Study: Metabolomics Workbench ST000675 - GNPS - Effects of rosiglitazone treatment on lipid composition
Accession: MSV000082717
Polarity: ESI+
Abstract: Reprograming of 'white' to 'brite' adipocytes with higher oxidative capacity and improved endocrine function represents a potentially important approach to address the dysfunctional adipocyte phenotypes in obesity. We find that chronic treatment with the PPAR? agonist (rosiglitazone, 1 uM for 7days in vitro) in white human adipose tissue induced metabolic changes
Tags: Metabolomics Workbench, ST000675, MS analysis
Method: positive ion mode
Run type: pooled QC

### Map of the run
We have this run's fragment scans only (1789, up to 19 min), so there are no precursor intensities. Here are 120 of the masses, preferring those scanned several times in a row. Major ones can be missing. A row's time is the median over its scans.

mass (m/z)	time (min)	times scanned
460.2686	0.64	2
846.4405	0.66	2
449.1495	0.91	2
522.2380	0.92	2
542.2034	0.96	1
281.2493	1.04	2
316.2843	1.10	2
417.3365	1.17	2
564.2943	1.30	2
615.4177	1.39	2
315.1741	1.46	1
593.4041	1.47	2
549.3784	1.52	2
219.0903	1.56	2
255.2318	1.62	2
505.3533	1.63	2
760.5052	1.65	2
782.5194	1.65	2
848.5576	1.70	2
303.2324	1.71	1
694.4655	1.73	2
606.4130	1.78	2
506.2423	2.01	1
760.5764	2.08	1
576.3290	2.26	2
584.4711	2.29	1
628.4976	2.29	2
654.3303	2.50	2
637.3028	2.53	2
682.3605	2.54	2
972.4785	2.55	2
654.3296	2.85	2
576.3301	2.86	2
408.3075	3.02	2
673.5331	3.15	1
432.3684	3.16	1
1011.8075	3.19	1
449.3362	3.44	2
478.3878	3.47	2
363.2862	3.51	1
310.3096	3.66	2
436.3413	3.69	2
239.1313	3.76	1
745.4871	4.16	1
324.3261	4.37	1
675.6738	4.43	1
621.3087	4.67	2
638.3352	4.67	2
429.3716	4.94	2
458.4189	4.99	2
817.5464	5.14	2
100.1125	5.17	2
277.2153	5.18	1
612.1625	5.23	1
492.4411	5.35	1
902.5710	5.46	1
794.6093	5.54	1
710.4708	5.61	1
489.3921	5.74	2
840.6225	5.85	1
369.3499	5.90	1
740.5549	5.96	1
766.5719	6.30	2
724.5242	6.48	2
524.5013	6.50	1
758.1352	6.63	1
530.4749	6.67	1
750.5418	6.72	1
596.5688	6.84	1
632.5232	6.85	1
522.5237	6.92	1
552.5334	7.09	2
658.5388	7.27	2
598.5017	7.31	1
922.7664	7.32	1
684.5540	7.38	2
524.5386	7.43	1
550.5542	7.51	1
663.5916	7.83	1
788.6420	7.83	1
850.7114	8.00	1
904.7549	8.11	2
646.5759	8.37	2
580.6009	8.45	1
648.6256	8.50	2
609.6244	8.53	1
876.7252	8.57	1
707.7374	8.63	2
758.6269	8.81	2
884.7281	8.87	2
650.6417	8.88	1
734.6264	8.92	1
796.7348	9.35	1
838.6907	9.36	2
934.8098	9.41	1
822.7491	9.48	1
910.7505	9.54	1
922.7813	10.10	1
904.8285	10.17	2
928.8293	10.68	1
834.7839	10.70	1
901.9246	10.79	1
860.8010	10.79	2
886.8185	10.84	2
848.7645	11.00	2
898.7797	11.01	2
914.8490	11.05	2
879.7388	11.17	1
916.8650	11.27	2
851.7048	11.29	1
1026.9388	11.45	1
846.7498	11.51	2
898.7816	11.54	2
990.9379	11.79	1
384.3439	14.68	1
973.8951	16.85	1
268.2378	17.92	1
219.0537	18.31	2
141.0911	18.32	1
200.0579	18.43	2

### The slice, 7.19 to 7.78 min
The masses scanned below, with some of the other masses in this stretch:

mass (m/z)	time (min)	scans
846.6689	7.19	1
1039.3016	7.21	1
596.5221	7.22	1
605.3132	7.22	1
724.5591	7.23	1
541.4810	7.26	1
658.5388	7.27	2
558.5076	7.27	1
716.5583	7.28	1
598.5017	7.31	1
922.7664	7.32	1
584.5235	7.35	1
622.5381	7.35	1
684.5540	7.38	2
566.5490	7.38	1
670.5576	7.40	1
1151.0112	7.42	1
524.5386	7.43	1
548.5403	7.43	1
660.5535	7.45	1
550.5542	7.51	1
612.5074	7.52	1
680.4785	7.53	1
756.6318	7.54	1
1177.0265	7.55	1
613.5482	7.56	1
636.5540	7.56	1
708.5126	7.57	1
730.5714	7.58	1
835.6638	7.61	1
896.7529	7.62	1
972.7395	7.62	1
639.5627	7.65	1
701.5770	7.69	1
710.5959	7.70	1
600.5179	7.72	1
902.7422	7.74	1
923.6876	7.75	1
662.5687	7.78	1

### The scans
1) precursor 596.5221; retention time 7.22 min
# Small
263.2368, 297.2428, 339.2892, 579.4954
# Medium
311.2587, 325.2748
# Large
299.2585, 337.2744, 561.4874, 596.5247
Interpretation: Lipid: DG 33:2 (C36H66O5, [M+NH4]+).
Annotated peaks:
  299.2585 = C18H35O3+
  311.2587 = C19H35O3+
  325.2748 = C20H37O3+
  337.2744 = C21H37O3+
  339.2892 = C21H39O3+
  561.4874 = C36H65O4+ (H2O + NH3 lost)
  579.4954 = C36H67O5+ (NH3 lost)
  596.5247 = C36H70NO5+ (precursor)

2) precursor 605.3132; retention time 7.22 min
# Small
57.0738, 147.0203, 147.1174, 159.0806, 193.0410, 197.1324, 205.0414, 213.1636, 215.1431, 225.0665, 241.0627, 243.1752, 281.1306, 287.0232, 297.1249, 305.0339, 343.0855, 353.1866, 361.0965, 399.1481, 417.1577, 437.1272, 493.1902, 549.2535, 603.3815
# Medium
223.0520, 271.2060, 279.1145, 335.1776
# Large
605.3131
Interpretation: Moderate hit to Bis (2,4-di-tert-butylphenyl) pentaerythritol diphosphite, c1(C(C)(C)C)cc(C(C)(C)C)ccc1OP1OCC2(CO1)COP(Oc1ccc(C(C)(C)C)cc1C(C)(C)C)OC2; C33H50O6P2 as [M+H]+. The formula is firmer than the structure.
Annotated peaks:
  159.0806 = C11H11O+
  213.1636 = C16H21+
  215.1431 = C15H19O+
  223.0520 = C11H12O3P+
  243.1752 = C17H23O+
  271.2060 = C19H27O+
  279.1145 = C15H20O3P+
  335.1776 = C19H28O3P+
  605.3131 = C33H51O6P2+ (precursor)

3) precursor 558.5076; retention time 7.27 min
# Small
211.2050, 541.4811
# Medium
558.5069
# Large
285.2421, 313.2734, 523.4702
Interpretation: Fragments are those of a diacylglycerol. Mass fits DG 14:0_16:0, C33H64O5, as [M+NH4]+.
Annotated peaks:
  285.2421 = C17H33O3+
  313.2734 = C19H37O3+
  523.4702 = C33H63O4+ (H2O + NH3 lost)
  541.4811 = C33H65O5+ (NH3 lost)
  558.5069 = C33H68NO5+ (precursor)

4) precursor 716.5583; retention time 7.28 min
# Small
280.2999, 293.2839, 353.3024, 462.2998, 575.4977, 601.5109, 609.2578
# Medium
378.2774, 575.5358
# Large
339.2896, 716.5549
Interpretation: C40H79NO7P+; most likely C40H78NO7P as [M+H]+. No structure assigned.
Annotated peaks:
  293.2839 = C20H37O+
  339.2896 = C21H39O3+
  462.2998 = C23H45NO6P+
  716.5549 = C40H79NO7P+ (precursor)

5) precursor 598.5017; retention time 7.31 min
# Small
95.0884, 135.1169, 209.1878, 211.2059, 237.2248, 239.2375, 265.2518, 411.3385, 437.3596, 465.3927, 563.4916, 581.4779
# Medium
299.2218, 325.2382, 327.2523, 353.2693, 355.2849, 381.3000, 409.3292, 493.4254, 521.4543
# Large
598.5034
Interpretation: Composition C35H68NO6+; not identified further.
Annotated peaks:
  211.2059 = C14H27O+
  299.2218 = C17H31O4+
  325.2382 = C19H33O4+
  327.2523 = C19H35O4+
  353.2693 = C21H37O4+
  355.2849 = C21H39O4+
  381.3000 = C23H41O4+
  409.3292 = C25H45O4+
  465.3927 = C29H53O4+
  493.4254 = C31H57O4+
  521.4543 = C33H61O4+ (C2H7NO2 lost)
  563.4916 = C35H65NO4+•
  581.4779 = C35H65O6+ (NH3 lost)
  598.5034 = C35H68NO6+ (precursor)

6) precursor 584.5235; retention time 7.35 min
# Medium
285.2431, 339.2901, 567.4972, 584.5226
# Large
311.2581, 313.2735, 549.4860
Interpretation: diacylglycerol; DG 32:1; C35H66O5; [M+NH4]+.
Annotated peaks:
  285.2431 = C17H33O3+
  311.2581 = C19H35O3+
  313.2735 = C19H37O3+
  339.2901 = C21H39O3+
  549.4860 = C35H65O4+ (H2O + NH3 lost)
  567.4972 = C35H67O5+ (NH3 lost)
  584.5226 = C35H70NO5+ (precursor)

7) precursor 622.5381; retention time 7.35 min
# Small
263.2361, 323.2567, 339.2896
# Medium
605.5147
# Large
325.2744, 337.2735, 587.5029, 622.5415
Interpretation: DG 17:1_18:2, C38H68O5, [M+NH4]+; diacylglycerol by its class-specific fragments.
Annotated peaks:
  323.2567 = C20H35O3+
  325.2744 = C20H37O3+
  337.2735 = C21H37O3+
  339.2896 = C21H39O3+
  587.5029 = C38H67O4+ (H2O + NH3 lost)
  605.5147 = C38H69O5+ (NH3 lost)
  622.5415 = C38H72NO5+ (precursor)

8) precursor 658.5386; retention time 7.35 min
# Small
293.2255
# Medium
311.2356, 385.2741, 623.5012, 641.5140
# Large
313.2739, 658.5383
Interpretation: Level 3: DG 16:0_22:6 | C41H68O5 | [M+NH4]+.
Annotated peaks:
  293.2255 = C22H29+
  311.2356 = C22H31O+
  313.2739 = C19H37O3+
  385.2741 = C25H37O3+
  623.5012 = C41H67O4+ (H2O + NH3 lost)
  641.5140 = C41H69O5+ (NH3 lost)
  658.5383 = C41H72NO5+ (precursor)

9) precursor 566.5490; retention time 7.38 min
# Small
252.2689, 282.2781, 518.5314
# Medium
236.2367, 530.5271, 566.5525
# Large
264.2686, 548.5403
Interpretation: Level 3: Cer 36:1;O2 | C36H71NO3 | [M+H]+.
Annotated peaks:
  236.2367 = C16H30N+
  252.2689 = C17H34N+
  264.2686 = C18H34N+
  282.2781 = C18H36NO+
  530.5271 = C36H68NO+ (2 H2O lost)
  548.5403 = C36H70NO2+ (H2O lost)
  566.5525 = C36H72NO3+ (precursor)

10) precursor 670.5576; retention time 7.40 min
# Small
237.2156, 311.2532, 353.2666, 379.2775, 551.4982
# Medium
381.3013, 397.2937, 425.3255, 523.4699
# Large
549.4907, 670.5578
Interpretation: Composition C39H76NO7+; not identified further.
Annotated peaks:
  353.2666 = C21H37O4+
  381.3013 = C23H41O4+
  397.2937 = C23H41O5+
  425.3255 = C25H45O5+
  523.4699 = C33H63O4+
  670.5578 = C39H76NO7+ (precursor)

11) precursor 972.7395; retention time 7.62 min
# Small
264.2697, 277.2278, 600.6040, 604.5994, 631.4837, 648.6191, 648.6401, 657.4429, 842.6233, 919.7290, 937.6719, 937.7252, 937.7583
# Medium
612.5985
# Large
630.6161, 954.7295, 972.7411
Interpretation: Tentative composition C56H103NNaO10+. This ion alone may not settle the call.

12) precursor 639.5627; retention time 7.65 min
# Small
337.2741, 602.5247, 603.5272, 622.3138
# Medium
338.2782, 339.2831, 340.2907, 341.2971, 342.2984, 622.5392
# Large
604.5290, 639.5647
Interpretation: Tentative composition C38H75N2O5+. This ion alone may not settle the call.
Annotated peaks:
  337.2741 = C21H37O3+
  341.2971 = C23H37N2+
  604.5290 = C38H70NO4+ (H2O + NH3 lost)
  622.5392 = C38H72NO5+ (NH3 lost)
  639.5647 = C38H75N2O5+ (precursor)

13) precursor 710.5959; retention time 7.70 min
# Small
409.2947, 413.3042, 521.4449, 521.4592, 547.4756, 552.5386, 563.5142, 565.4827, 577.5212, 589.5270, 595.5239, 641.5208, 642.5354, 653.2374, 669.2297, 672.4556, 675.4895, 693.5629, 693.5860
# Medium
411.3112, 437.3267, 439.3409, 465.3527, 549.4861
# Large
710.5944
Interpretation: Tentative composition C42H80NO7+.
Annotated peaks:
  409.2947 = C24H41O5+
  411.3112 = C24H43O5+
  437.3267 = C26H45O5+
  439.3409 = C26H47O5+
  521.4592 = C33H61O4+
  549.4861 = C35H65O4+
  693.5629 = C42H77O7+ (NH3 lost)
  710.5944 = C42H80NO7+ (precursor)

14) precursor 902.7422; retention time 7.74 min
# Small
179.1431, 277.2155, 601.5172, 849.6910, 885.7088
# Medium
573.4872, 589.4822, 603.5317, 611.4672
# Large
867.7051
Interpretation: Tentative composition C55H100NO8+.
Annotated peaks:
  277.2155 = C18H29O2+
  573.4872 = C37H65O4+
  589.4822 = C37H65O5+
  603.5317 = C39H71O4+
  849.6910 = C55H93O6+ (2 H2O + NH3 lost)
  867.7051 = C55H95O7+ (H2O + NH3 lost)

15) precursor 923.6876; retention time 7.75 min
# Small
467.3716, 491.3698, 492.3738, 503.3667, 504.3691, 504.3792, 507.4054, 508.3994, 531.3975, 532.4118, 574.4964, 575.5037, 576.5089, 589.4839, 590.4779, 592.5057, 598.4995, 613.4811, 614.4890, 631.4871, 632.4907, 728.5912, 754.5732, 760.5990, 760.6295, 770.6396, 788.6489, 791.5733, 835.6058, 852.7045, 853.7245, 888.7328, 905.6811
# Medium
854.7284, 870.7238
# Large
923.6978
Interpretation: Tentative composition C55H96NaO9+. This ion alone may not settle the call.
Annotated peaks:
  507.4054 = C31H55O5+
  589.4839 = C37H65O5+
  631.4871 = C37H68NaO6+
  760.6295 = C49H85NaO4+•
  835.6058 = C50H84NaO8+ (C5H12O lost)
  905.6811 = C55H94NaO8+ (H2O lost)
  923.6978 = C55H96NaO9+ (precursor)

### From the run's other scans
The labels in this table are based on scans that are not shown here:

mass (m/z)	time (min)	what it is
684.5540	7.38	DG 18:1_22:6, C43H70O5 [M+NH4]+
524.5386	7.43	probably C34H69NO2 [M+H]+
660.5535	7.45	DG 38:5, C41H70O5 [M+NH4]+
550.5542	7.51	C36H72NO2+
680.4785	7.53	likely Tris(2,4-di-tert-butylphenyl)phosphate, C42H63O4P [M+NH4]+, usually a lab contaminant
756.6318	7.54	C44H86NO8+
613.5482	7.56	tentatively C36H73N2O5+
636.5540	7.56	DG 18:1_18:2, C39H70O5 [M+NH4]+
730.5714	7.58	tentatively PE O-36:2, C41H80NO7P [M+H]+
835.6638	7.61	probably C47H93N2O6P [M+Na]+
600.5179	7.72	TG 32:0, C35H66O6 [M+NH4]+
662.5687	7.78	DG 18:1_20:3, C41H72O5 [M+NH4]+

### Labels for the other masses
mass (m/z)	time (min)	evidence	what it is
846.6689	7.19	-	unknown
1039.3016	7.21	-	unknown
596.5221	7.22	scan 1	DG 33:2, C36H66O5 [M+NH4]+
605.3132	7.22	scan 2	tentatively Bis (2,4-di-tert-butylphenyl) pentaerythritol diphosphite or an isomer, C33H50O6P2 [M+H]+, usually a lab contaminant
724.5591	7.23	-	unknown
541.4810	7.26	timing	probably [M+H]+ of the molecule that gives 558.5076 (DG 14:0_16:0)
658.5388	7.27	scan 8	DG 16:0_22:6, C41H68O5 [M+NH4]+
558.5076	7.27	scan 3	DG 14:0_16:0, C33H64O5 [M+NH4]+
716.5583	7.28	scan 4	probably C40H78NO7P [M+H]+
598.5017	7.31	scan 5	C35H68NO6+
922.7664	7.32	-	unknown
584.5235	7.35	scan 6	DG 32:1, C35H66O5 [M+NH4]+
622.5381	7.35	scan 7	DG 17:1_18:2, C38H68O5 [M+NH4]+
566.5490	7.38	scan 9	Cer 36:1;O2, C36H71NO3 [M+H]+
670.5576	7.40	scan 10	C39H76NO7+
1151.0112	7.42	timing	probably [2M+NH4]+ of the molecule that gives 584.5235 (DG 32:1)
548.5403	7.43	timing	probably [M+H-H2O]+ of the molecule that gives 566.5490 (Cer 36:1;O2)
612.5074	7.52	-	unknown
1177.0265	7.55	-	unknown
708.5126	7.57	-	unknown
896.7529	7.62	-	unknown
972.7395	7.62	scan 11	tentatively C56H103NNaO10+
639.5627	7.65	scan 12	tentatively C38H75N2O5+
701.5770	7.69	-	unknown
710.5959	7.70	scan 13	tentatively C42H80NO7+
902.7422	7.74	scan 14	tentatively C55H100NO8+
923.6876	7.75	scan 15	tentatively C55H96NaO9+

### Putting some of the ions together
- At 7.27 min, 2 masses probably come from one molecule, DG 14:0_16:0 (C33H64O5): 558.5076 [M+NH4]+ and 541.4810 [M+H]+.
- At 7.35 min, 2 masses probably come from one molecule, DG 32:1 (C35H66O5): 584.5235 [M+NH4]+ and 1151.0112 [2M+NH4]+.
- At 7.38 min, 2 masses probably come from one molecule, Cer 36:1;O2 (C36H71NO3): 566.5490 [M+H]+ and 548.5403 [M+H-H2O]+.